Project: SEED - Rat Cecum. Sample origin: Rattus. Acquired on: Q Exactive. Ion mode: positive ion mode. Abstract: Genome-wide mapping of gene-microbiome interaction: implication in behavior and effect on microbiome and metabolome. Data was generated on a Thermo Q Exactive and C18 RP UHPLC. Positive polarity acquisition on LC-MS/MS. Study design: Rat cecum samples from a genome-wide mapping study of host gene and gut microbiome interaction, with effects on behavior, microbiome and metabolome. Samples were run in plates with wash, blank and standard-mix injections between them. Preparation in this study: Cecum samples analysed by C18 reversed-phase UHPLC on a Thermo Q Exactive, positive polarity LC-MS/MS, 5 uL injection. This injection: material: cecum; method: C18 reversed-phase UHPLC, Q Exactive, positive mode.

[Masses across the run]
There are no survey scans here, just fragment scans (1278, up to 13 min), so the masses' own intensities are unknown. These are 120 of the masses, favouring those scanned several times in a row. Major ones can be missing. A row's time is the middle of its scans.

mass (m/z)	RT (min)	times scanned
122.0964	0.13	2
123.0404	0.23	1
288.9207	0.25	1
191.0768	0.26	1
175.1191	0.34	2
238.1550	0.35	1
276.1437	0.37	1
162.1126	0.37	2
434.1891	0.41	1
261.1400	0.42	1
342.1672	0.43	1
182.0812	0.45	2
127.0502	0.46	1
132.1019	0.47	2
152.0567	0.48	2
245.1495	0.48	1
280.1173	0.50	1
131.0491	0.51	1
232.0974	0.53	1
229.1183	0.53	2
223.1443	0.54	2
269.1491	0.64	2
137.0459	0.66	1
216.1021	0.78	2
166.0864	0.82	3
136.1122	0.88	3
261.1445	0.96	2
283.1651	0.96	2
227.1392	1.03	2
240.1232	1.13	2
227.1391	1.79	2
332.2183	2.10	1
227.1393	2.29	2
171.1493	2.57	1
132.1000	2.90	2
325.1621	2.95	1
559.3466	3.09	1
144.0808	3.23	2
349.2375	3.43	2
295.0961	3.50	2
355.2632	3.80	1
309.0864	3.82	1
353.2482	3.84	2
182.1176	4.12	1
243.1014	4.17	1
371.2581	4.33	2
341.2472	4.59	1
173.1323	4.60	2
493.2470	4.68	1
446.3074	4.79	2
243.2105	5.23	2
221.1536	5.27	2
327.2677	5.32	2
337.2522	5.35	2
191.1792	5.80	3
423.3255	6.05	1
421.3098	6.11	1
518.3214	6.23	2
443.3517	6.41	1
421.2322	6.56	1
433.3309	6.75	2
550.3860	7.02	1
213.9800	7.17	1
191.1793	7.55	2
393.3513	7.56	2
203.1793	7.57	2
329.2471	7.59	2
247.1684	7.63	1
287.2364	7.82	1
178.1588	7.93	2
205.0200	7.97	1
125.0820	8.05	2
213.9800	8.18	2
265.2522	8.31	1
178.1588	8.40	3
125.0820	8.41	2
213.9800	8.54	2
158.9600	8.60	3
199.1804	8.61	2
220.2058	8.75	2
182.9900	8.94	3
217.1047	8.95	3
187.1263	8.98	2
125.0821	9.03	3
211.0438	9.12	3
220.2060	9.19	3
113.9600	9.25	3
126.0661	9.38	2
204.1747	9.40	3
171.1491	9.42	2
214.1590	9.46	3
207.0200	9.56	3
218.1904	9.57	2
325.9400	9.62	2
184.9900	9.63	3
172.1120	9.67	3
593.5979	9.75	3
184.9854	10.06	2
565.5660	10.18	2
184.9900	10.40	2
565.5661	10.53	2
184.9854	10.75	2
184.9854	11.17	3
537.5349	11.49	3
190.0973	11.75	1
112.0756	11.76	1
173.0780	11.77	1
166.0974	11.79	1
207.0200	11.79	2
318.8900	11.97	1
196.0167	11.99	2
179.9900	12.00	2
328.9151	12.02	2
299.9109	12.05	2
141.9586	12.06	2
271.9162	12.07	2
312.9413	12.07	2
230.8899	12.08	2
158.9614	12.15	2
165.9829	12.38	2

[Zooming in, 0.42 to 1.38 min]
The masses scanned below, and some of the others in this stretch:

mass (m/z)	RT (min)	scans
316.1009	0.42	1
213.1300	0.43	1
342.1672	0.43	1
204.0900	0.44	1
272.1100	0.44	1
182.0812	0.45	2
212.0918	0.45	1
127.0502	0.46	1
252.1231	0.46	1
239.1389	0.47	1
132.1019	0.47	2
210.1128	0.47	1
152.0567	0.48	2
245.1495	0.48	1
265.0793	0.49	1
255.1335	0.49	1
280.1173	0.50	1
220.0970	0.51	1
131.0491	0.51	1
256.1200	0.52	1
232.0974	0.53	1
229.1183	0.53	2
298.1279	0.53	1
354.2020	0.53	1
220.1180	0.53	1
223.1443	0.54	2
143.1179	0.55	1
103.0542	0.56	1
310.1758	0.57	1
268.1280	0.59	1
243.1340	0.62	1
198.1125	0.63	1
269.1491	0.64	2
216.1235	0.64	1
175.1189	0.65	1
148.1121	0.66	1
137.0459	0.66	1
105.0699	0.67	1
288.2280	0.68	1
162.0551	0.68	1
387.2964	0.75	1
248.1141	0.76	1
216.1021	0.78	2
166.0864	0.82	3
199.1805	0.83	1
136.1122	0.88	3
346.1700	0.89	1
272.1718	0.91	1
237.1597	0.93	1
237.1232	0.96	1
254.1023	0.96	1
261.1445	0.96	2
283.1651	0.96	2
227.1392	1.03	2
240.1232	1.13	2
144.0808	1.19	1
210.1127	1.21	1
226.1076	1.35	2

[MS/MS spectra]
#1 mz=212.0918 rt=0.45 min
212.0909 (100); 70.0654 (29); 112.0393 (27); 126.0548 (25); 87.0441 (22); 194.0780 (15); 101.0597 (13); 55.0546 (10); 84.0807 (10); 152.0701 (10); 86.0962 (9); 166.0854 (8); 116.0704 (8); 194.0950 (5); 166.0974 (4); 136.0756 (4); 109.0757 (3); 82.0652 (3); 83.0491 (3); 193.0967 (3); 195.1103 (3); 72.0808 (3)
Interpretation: Ion C10H14NO4+, likely [M+H]+ of C10H13NO4; structure open. (p = 0.72).
Annotated peaks: m/z 212.0909 precursor; m/z 166.0854 C9H12NO2+; m/z 152.0701 C8H10NO2+; m/z 136.0756 C8H10NO+; m/z 126.0548 C6H8NO2+; m/z 116.0704 C5H10NO2+; m/z 112.0393 C5H6NO2+; m/z 101.0597 C5H9O2+; m/z 87.0441 C4H7O2+; m/z 84.0807 C5H10N+; m/z 83.0491 C5H7O+; m/z 82.0652 C5H8N+; m/z 72.0808 C4H10N+; m/z 70.0654 C4H8N+; m/z 55.0546 C4H7+

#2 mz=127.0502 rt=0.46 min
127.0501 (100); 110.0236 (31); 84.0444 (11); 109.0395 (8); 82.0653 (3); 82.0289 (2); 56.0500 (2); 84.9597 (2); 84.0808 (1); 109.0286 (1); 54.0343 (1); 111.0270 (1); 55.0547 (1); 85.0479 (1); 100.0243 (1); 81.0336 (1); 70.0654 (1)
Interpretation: Putatively Thymine (C5H6N2O2, [M+H]+): Cc1cnc(O)nc1O.
Annotated peaks: m/z 127.0501 precursor; m/z 110.0236 C5H4NO2+; m/z 109.0395 C5H5N2O+; m/z 84.0444 C4H6NO+; m/z 82.0289 C4H4NO+; m/z 56.0500 C3H6N+; m/z 54.0343 C3H4N+

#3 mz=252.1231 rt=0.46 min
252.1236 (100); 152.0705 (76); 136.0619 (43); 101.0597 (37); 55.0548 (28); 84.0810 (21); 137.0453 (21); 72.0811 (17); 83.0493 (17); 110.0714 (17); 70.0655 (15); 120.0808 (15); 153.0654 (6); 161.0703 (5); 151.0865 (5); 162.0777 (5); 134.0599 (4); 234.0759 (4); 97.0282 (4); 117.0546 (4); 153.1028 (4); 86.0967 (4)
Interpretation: The ion is C13H18NO4+. (p = 0.99).
Annotated peaks: m/z 252.1236 precursor; m/z 152.0705 C8H10NO2+; m/z 134.0599 C8H8NO+; m/z 120.0808 C8H10N+; m/z 117.0546 C5H9O3+; m/z 101.0597 C5H9O2+; m/z 97.0282 C5H5O2+; m/z 86.0967 C5H12N+; m/z 84.0810 C5H10N+; m/z 83.0493 C5H7O+; m/z 72.0811 C4H10N+; m/z 70.0655 C4H8N+; m/z 55.0548 C4H7+

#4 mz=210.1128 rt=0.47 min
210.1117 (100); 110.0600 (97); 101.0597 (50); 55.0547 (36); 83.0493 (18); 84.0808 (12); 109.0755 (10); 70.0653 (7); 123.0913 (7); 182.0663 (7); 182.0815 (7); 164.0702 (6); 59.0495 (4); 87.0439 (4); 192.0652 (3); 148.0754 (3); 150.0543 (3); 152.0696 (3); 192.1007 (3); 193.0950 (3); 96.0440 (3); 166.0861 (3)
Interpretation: The ion is C11H16NO3+. (p = 0.99).
Annotated peaks: m/z 210.1117 precursor; m/z 182.0815 C9H12NO3+; m/z 164.0702 C9H10NO2+; m/z 110.0600 C6H8NO+; m/z 101.0597 C5H9O2+; m/z 87.0439 C4H7O2+; m/z 84.0808 C5H10N+; m/z 83.0493 C5H7O+; m/z 70.0653 C4H8N+; m/z 59.0495 C3H7O+; m/z 55.0547 C4H7+

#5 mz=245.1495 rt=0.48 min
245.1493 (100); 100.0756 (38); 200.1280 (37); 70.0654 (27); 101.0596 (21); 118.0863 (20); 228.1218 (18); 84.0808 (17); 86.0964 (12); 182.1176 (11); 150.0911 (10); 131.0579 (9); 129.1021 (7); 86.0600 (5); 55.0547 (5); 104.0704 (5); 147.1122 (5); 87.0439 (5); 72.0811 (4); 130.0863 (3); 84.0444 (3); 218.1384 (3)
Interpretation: The ion is C11H21N2O4+. (p = 1.00).
Annotated peaks: m/z 245.1493 precursor; m/z 218.1384 C10H20NO4+; m/z 200.1280 C10H18NO3+; m/z 182.1176 C10H16NO2+; m/z 150.0911 C9H12NO+; m/z 147.1122 C6H15N2O2+; m/z 130.0863 C6H12NO2+; m/z 129.1021 C6H13N2O+; m/z 118.0863 C5H12NO2+; m/z 104.0704 C4H10NO2+; m/z 101.0596 C5H9O2+; m/z 100.0756 C5H10NO+; m/z 87.0439 C4H7O2+; m/z 86.0964 C5H12N+; m/z 86.0600 C4H8NO+; m/z 84.0808 C5H10N+; m/z 84.0444 C4H6NO+; m/z 72.0811 C4H10N+; m/z 70.0654 C4H8N+; m/z 55.0547 C4H7+

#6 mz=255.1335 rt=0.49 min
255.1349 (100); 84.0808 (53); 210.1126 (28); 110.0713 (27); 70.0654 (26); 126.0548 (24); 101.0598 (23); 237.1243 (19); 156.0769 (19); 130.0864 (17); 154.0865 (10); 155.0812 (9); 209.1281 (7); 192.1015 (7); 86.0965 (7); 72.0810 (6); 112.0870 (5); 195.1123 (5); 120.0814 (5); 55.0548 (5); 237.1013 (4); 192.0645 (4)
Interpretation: The ion is C12H19N2O4+. (p = 0.99).
Annotated peaks: m/z 255.1349 precursor; m/z 237.1243 C12H17N2O3+; m/z 210.1126 C11H16NO3+; m/z 209.1281 C11H17N2O2+; m/z 195.1123 C10H15N2O2+; m/z 192.1015 C11H14NO2+; m/z 192.0645 C10H10NO3+; m/z 155.0812 C7H11N2O2+; m/z 154.0865 C8H12NO2+; m/z 130.0864 C6H12NO2+; m/z 126.0548 C6H8NO2+; m/z 120.0814 C8H10N+; m/z 101.0598 C5H9O2+; m/z 86.0965 C5H12N+; m/z 84.0808 C5H10N+; m/z 72.0810 C4H10N+; m/z 70.0654 C4H8N+; m/z 55.0548 C4H7+
Structure candidates for C12H18N2O4 [M+H]+, most likely first: 17% Pyridosine, Cc1cc(=O)c(O)cn1CCCCC(N)C(=O)O; 83% other

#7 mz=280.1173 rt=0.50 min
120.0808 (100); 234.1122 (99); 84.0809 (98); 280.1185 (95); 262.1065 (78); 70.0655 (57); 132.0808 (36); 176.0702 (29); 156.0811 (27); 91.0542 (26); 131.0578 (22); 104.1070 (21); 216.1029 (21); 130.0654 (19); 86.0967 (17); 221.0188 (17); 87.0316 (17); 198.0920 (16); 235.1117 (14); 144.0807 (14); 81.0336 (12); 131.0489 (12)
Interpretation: The ion is C14H18NO5+. (p = 0.93).
Annotated peaks: m/z 280.1185 precursor; m/z 262.1065 C14H16NO4+; m/z 234.1122 C13H16NO3+; m/z 216.1029 C13H14NO2+; m/z 198.0920 C13H12NO+; m/z 176.0702 C10H10NO2+; m/z 156.0811 C11H10N+; m/z 144.0807 C10H10N+; m/z 132.0808 C9H10N+; m/z 131.0489 C9H7O+; m/z 130.0654 C9H8N+; m/z 120.0808 C8H10N+; m/z 91.0542 C7H7+; m/z 86.0967 C5H12N+; m/z 84.0809 C5H10N+; m/z 81.0336 C5H5O+; m/z 70.0655 C4H8N+

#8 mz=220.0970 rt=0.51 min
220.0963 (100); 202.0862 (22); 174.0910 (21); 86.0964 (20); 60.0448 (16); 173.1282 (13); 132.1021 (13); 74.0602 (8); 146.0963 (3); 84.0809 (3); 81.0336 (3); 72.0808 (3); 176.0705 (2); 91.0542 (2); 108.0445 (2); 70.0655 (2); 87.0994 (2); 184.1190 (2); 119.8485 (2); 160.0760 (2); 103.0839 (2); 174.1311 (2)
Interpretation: Best ion formula, uncertain: C12H14NO3+. (p = 0.81).
Annotated peaks: m/z 220.0963 precursor; m/z 202.0862 C12H12NO2+; m/z 176.0705 C10H10NO2+; m/z 174.0910 C11H12NO+; m/z 160.0760 C10H10NO+; m/z 146.0963 C10H12N+; m/z 108.0445 C6H6NO+; m/z 91.0542 C7H7+; m/z 84.0809 C5H10N+; m/z 81.0336 C5H5O+; m/z 74.0602 C3H8NO+; m/z 72.0808 C4H10N+; m/z 70.0655 C4H8N+; m/z 60.0448 C2H6NO+

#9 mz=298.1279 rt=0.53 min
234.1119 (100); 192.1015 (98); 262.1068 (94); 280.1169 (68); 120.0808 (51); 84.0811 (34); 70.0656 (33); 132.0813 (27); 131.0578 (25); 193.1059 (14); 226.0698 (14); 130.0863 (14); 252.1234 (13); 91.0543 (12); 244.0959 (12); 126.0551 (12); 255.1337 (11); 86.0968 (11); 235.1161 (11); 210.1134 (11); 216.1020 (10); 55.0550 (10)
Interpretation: Ion C14H20NO6+, likely [M+H]+ of C14H19NO6; structure open. (p = 0.90).
Annotated peaks: m/z 280.1169 C14H18NO5+; m/z 262.1068 C14H16NO4+; m/z 252.1234 C13H18NO4+; m/z 244.0959 C14H14NO3+; m/z 234.1119 C13H16NO3+; m/z 216.1020 C13H14NO2+; m/z 210.1134 C11H16NO3+; m/z 192.1015 C11H14NO2+; m/z 132.0813 C9H10N+; m/z 130.0863 C6H12NO2+; m/z 126.0551 C6H8NO2+; m/z 120.0808 C8H10N+; m/z 91.0543 C7H7+; m/z 86.0968 C5H12N+; m/z 84.0811 C5H10N+; m/z 70.0656 C4H8N+; m/z 55.0550 C4H7+
Structure candidates for C14H19NO6 [M+H]+, most likely first: 22% O=C(O)C(Cc1ccccc1)NCC(=O)C(O)C(O)CO; 18% O=C(O)C(Cc1ccccc1)NCC1(O)OCC(O)C1O; 3% O=CC(NC(Cc1ccccc1)C(=O)O)C(O)C(O)CO (in silico); 57% other

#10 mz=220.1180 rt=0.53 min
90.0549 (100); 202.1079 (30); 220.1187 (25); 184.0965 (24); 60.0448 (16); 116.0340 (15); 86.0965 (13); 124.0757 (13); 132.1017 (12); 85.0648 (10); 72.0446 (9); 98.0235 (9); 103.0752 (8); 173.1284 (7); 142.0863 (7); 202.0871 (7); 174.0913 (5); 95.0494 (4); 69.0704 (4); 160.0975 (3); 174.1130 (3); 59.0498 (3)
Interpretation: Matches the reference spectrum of pantothenic acid. Formula C9H17NO5, ion [M+H]+, structure CC(C)(CO)C(O)C(=O)NCCC(=O)O. Stereochemistry is not determined.
Annotated peaks: m/z 220.1187 precursor; m/z 202.1079 C9H16NO4+; m/z 184.0965 C9H14NO3+; m/z 174.1130 C8H16NO3+; m/z 160.0975 C7H14NO3+; m/z 142.0863 C7H12NO2+; m/z 124.0757 C7H10NO+; m/z 116.0340 C4H6NO3+; m/z 103.0752 C5H11O2+; m/z 98.0235 C4H4NO2+; m/z 95.0494 C6H7O+; m/z 90.0549 C3H8NO2+; m/z 86.0965 C5H12N+; m/z 85.0648 C5H9O+; m/z 72.0446 C3H6NO+; m/z 69.0704 C5H9+; m/z 59.0498 C3H7O+

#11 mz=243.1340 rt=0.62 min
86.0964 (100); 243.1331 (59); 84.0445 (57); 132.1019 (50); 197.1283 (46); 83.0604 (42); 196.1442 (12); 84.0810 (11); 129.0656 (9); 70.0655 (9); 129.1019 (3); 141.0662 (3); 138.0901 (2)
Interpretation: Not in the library, but it fragments like Pyroglutamylvaline (CC(C)C(NC(=O)C1CCC(=O)N1)C(=O)O) offset by +14.0157 = +CH2. Likely C11H18N2O4, observed as [M+H]+. The scaffold is a hypothesis.
Annotated peaks: m/z 243.1331 precursor; m/z 197.1283 C10H17N2O2+; m/z 132.1019 C6H14NO2+; m/z 129.0656 C5H9N2O2+; m/z 86.0964 C5H12N+; m/z 84.0810 C5H10N+; m/z 84.0445 C4H6NO+; m/z 70.0655 C4H8N+

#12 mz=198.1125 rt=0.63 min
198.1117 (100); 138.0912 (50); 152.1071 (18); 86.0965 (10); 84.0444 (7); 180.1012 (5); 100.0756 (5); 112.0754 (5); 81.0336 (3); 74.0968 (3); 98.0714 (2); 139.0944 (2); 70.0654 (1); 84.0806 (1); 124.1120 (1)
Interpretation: The ion is C10H16NO3+. (p = 1.00).
Annotated peaks: m/z 198.1117 precursor; m/z 180.1012 C10H14NO2+; m/z 152.1071 C9H14NO+; m/z 138.0912 C8H12NO+; m/z 112.0754 C6H10NO+; m/z 100.0756 C5H10NO+; m/z 86.0965 C5H12N+; m/z 84.0444 C4H6NO+; m/z 81.0336 C5H5O+; m/z 74.0968 C4H12N+

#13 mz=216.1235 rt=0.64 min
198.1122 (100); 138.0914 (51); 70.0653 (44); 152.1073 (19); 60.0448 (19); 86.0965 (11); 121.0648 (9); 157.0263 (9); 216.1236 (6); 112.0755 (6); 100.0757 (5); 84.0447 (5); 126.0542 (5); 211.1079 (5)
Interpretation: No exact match. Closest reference: swainsonine, OC1CN2CCCC(O)C2C1O ([M+H]+ 174.1125), shifted by +42.0106 (+C2H2O). Likely C10H17NO4, observed as [M+H]+. The link is tentative.
Annotated peaks: m/z 216.1236 precursor; m/z 198.1122 C10H16NO3+; m/z 152.1073 C9H14NO+; m/z 138.0914 C8H12NO+; m/z 121.0648 C8H9O+; m/z 112.0755 C6H10NO+; m/z 100.0757 C5H10NO+; m/z 70.0653 C4H8N+; m/z 60.0448 C2H6NO+

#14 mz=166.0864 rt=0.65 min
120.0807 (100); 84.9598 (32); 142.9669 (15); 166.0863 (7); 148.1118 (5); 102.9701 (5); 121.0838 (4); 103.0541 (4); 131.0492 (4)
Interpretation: Ion C9H12NO2+, likely [M+H]+ of C9H11NO2; structure open. (p = 0.96).
Annotated peaks: m/z 166.0863 precursor; m/z 120.0807 C8H10N+
Structure candidates for C9H11NO2 [M+H]+, most likely first: 41% Phenylalanine, NC(Cc1ccccc1)C(=O)O; 59% other

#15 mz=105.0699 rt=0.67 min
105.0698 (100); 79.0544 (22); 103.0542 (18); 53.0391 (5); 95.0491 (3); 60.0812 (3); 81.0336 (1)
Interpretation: The ion is C8H9+. (p = 1.00).
Annotated peaks: m/z 105.0698 precursor; m/z 79.0544 C6H7+; m/z 53.0391 C4H5+

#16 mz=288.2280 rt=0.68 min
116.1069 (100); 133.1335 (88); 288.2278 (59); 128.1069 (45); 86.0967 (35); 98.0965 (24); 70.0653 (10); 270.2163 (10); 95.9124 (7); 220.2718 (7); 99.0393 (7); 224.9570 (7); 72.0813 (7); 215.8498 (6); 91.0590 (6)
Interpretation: Ion C14H30N3O3+, likely [M+H]+ of C14H29N3O3; structure open. (p = 0.93). Class: Carboxylic acids and derivatives.
Annotated peaks: m/z 288.2278 precursor; m/z 270.2163 C14H28N3O2+; m/z 133.1335 C6H17N2O+; m/z 128.1069 C7H14NO+; m/z 116.1069 C6H14NO+; m/z 98.0965 C6H12N+; m/z 86.0967 C5H12N+; m/z 72.0813 C4H10N+; m/z 70.0653 C4H8N+

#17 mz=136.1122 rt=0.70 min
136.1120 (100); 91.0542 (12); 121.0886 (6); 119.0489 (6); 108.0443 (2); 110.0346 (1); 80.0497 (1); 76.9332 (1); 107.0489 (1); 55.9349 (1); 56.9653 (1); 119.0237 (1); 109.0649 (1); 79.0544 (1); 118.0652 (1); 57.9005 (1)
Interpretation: The ion is C9H14N+. (p = 1.00).
Annotated peaks: m/z 136.1120 precursor; m/z 121.0886 C8H11N+•; m/z 91.0542 C7H7+; m/z 80.0497 C5H6N+; m/z 79.0544 C6H7+

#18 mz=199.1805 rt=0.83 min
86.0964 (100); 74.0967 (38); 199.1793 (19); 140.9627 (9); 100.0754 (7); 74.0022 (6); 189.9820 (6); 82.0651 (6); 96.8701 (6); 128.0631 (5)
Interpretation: The ion is C11H23N2O+. (p = 0.98).
Annotated peaks: m/z 199.1793 precursor; m/z 100.0754 C5H10NO+; m/z 86.0964 C5H12N+; m/z 82.0651 C5H8N+; m/z 74.0967 C4H12N+

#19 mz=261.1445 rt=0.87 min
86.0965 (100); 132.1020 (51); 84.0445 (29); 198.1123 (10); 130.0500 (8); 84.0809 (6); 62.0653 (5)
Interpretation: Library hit: gamma-Glutamylleucine; C11H20N2O5; [M+H]+; CC(C)CC(N=C(O)CCC(N)C(=O)O)C(=O)O. Isomers are not excluded.
Annotated peaks: m/z 198.1123 C10H16NO3+; m/z 132.1020 C6H14NO2+; m/z 130.0500 C5H8NO3+; m/z 86.0965 C5H12N+; m/z 84.0445 C4H6NO+

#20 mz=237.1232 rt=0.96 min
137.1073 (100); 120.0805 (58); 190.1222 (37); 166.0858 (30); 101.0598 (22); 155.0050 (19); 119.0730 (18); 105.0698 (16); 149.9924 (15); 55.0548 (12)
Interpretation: Ion C12H17N2O3+, likely [M+H]+ of C12H16N2O3; structure open. (p = 0.93).
Annotated peaks: m/z 166.0858 C9H12NO2+; m/z 137.1073 C8H13N2+; m/z 120.0805 C8H10N+; m/z 119.0730 C8H9N+•; m/z 105.0698 C8H9+; m/z 101.0598 C5H9O2+; m/z 55.0548 C4H7+

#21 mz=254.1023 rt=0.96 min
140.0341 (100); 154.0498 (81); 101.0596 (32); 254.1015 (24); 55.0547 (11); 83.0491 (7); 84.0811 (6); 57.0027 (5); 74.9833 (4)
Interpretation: The ion is C12H16NO5+. (p = 0.99).
Annotated peaks: m/z 254.1015 precursor; m/z 154.0498 C7H8NO3+; m/z 140.0341 C6H6NO3+; m/z 101.0596 C5H9O2+; m/z 84.0811 C5H10N+; m/z 83.0491 C5H7O+; m/z 55.0547 C4H7+

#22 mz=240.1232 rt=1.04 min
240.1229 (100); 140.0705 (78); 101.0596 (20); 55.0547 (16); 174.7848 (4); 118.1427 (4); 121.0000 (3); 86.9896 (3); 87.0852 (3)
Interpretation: The ion is C12H18NO4+. (p = 0.99).
Annotated peaks: m/z 240.1229 precursor; m/z 140.0705 C7H10NO2+; m/z 101.0596 C5H9O2+; m/z 55.0547 C4H7+
Structure candidates for C12H17NO4 [M+H]+, most likely first: 17% CCc1c(O)c(=O)ccn1CCCCC(=O)O (in silico); 83% other

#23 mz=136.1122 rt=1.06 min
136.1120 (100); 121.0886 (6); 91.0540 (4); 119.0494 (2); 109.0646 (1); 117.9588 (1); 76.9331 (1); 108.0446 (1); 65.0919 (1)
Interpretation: The ion is C9H14N+. (p = 1.00).
Annotated peaks: m/z 136.1120 precursor; m/z 121.0886 C8H11N+•; m/z 91.0540 C7H7+

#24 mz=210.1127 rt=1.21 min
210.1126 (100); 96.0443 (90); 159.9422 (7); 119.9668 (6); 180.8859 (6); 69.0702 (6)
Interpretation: Ion C11H16NO3+, likely [M+H]+ of C11H15NO3; structure open. (p = 0.91).
Annotated peaks: m/z 210.1126 precursor; m/z 96.0443 C5H6NO+; m/z 69.0702 C5H9+
Structure candidates for C11H15NO3 [M+H]+, most likely first: 5% 6-pyridin-4-yloxyhexanoic acid, O=C(O)CCCCCOc1ccncc1; 3% 3-methyl-2-(pyridin-3-yloxymethyl)butanoic acid, CC(C)C(COc1cccnc1)C(=O)O; 3% 2-(pyridin-3-yloxymethyl)pentanoic acid, CCCC(COc1cccnc1)C(=O)O; 89% other

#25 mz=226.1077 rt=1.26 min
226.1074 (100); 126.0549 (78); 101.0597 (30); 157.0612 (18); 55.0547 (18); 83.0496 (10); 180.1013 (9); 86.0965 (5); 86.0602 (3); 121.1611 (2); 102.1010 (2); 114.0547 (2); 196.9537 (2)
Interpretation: Best ion formula, uncertain: C11H16NO4+. (p = 0.63).
Annotated peaks: m/z 226.1074 precursor; m/z 180.1013 C10H14NO2+; m/z 126.0549 C6H8NO2+; m/z 101.0597 C5H9O2+; m/z 86.0965 C5H12N+; m/z 83.0496 C5H7O+; m/z 55.0547 C4H7+
Structure candidates for C11H15NO4 [M+H]+, most likely first: 35% 5-(3-hydroxy-2-methyl-4-oxo-1-pyridinyl)pentanoic acid, Cc1c(O)c(=O)ccn1CCCCC(=O)O; 65% other

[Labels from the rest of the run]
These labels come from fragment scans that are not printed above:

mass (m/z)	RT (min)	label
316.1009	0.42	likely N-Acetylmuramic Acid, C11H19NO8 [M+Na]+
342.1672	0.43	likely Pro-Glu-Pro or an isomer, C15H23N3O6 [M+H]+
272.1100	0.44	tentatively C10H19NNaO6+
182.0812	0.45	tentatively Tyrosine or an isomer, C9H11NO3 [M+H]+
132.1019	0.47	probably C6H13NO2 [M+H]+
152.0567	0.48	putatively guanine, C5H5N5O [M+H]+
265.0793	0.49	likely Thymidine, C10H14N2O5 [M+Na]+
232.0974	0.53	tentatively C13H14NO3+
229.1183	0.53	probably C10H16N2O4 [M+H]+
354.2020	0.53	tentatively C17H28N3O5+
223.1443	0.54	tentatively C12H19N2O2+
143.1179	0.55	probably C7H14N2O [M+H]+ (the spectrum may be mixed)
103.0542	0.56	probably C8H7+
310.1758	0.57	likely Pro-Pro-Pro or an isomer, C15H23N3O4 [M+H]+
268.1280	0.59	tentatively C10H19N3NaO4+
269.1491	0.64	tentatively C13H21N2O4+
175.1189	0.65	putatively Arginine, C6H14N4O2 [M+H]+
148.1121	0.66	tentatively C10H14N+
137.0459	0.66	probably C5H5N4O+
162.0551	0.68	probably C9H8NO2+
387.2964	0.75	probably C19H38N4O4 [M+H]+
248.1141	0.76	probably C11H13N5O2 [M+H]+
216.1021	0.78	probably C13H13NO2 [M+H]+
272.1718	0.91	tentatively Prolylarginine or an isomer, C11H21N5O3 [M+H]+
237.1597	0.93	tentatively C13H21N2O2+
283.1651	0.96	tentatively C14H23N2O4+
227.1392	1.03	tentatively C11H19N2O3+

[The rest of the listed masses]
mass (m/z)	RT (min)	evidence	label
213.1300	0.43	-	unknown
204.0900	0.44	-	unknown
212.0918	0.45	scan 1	probably C10H13NO4 [M+H]+
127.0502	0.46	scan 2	putatively Thymine, C5H6N2O2 [M+H]+
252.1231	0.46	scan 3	C13H18NO4+
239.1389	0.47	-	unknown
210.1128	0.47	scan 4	C11H16NO3+
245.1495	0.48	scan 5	C11H21N2O4+
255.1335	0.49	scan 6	C12H19N2O4+
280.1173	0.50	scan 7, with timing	probably [M+H-H2O]+ of the molecule that gives 298.1279 (C14H19NO6)
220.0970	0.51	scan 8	tentatively C12H14NO3+
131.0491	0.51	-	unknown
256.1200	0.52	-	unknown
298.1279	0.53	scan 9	probably C14H19NO6 [M+H]+
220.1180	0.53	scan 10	putatively pantothenic acid, C9H17NO5 [M+H]+
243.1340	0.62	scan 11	probably C11H18N2O4 [M+H]+
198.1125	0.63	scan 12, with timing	probably [M+H-H2O]+ of the molecule that gives 216.1235 (C10H17NO4)
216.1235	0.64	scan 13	probably C10H17NO4 [M+H]+
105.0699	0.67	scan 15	C8H9+
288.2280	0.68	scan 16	probably C14H29N3O3 [M+H]+
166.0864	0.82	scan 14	probably C9H11NO2 [M+H]+
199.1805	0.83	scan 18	C11H23N2O+
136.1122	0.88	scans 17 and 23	C9H14N+
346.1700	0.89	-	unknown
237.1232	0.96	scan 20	probably C12H16N2O3 [M+H]+
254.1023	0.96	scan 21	C12H16NO5+
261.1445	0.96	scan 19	putatively gamma-Glutamylleucine or an isomer, C11H20N2O5 [M+H]+
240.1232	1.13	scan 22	C12H18NO4+
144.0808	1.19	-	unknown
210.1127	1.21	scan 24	probably C11H15NO3 [M+H]+
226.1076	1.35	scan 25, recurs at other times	tentatively C11H16NO4+ (perhaps background, or a peak's tail)

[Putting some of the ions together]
- At 0.53 min, 2 masses probably come from one molecule, C14H19NO6: 298.1279 [M+H]+ and 280.1173 [M+H-H2O]+.
- At 0.64 min, 2 masses probably come from one molecule, C10H17NO4: 216.1235 [M+H]+ and 198.1125 [M+H-H2O]+.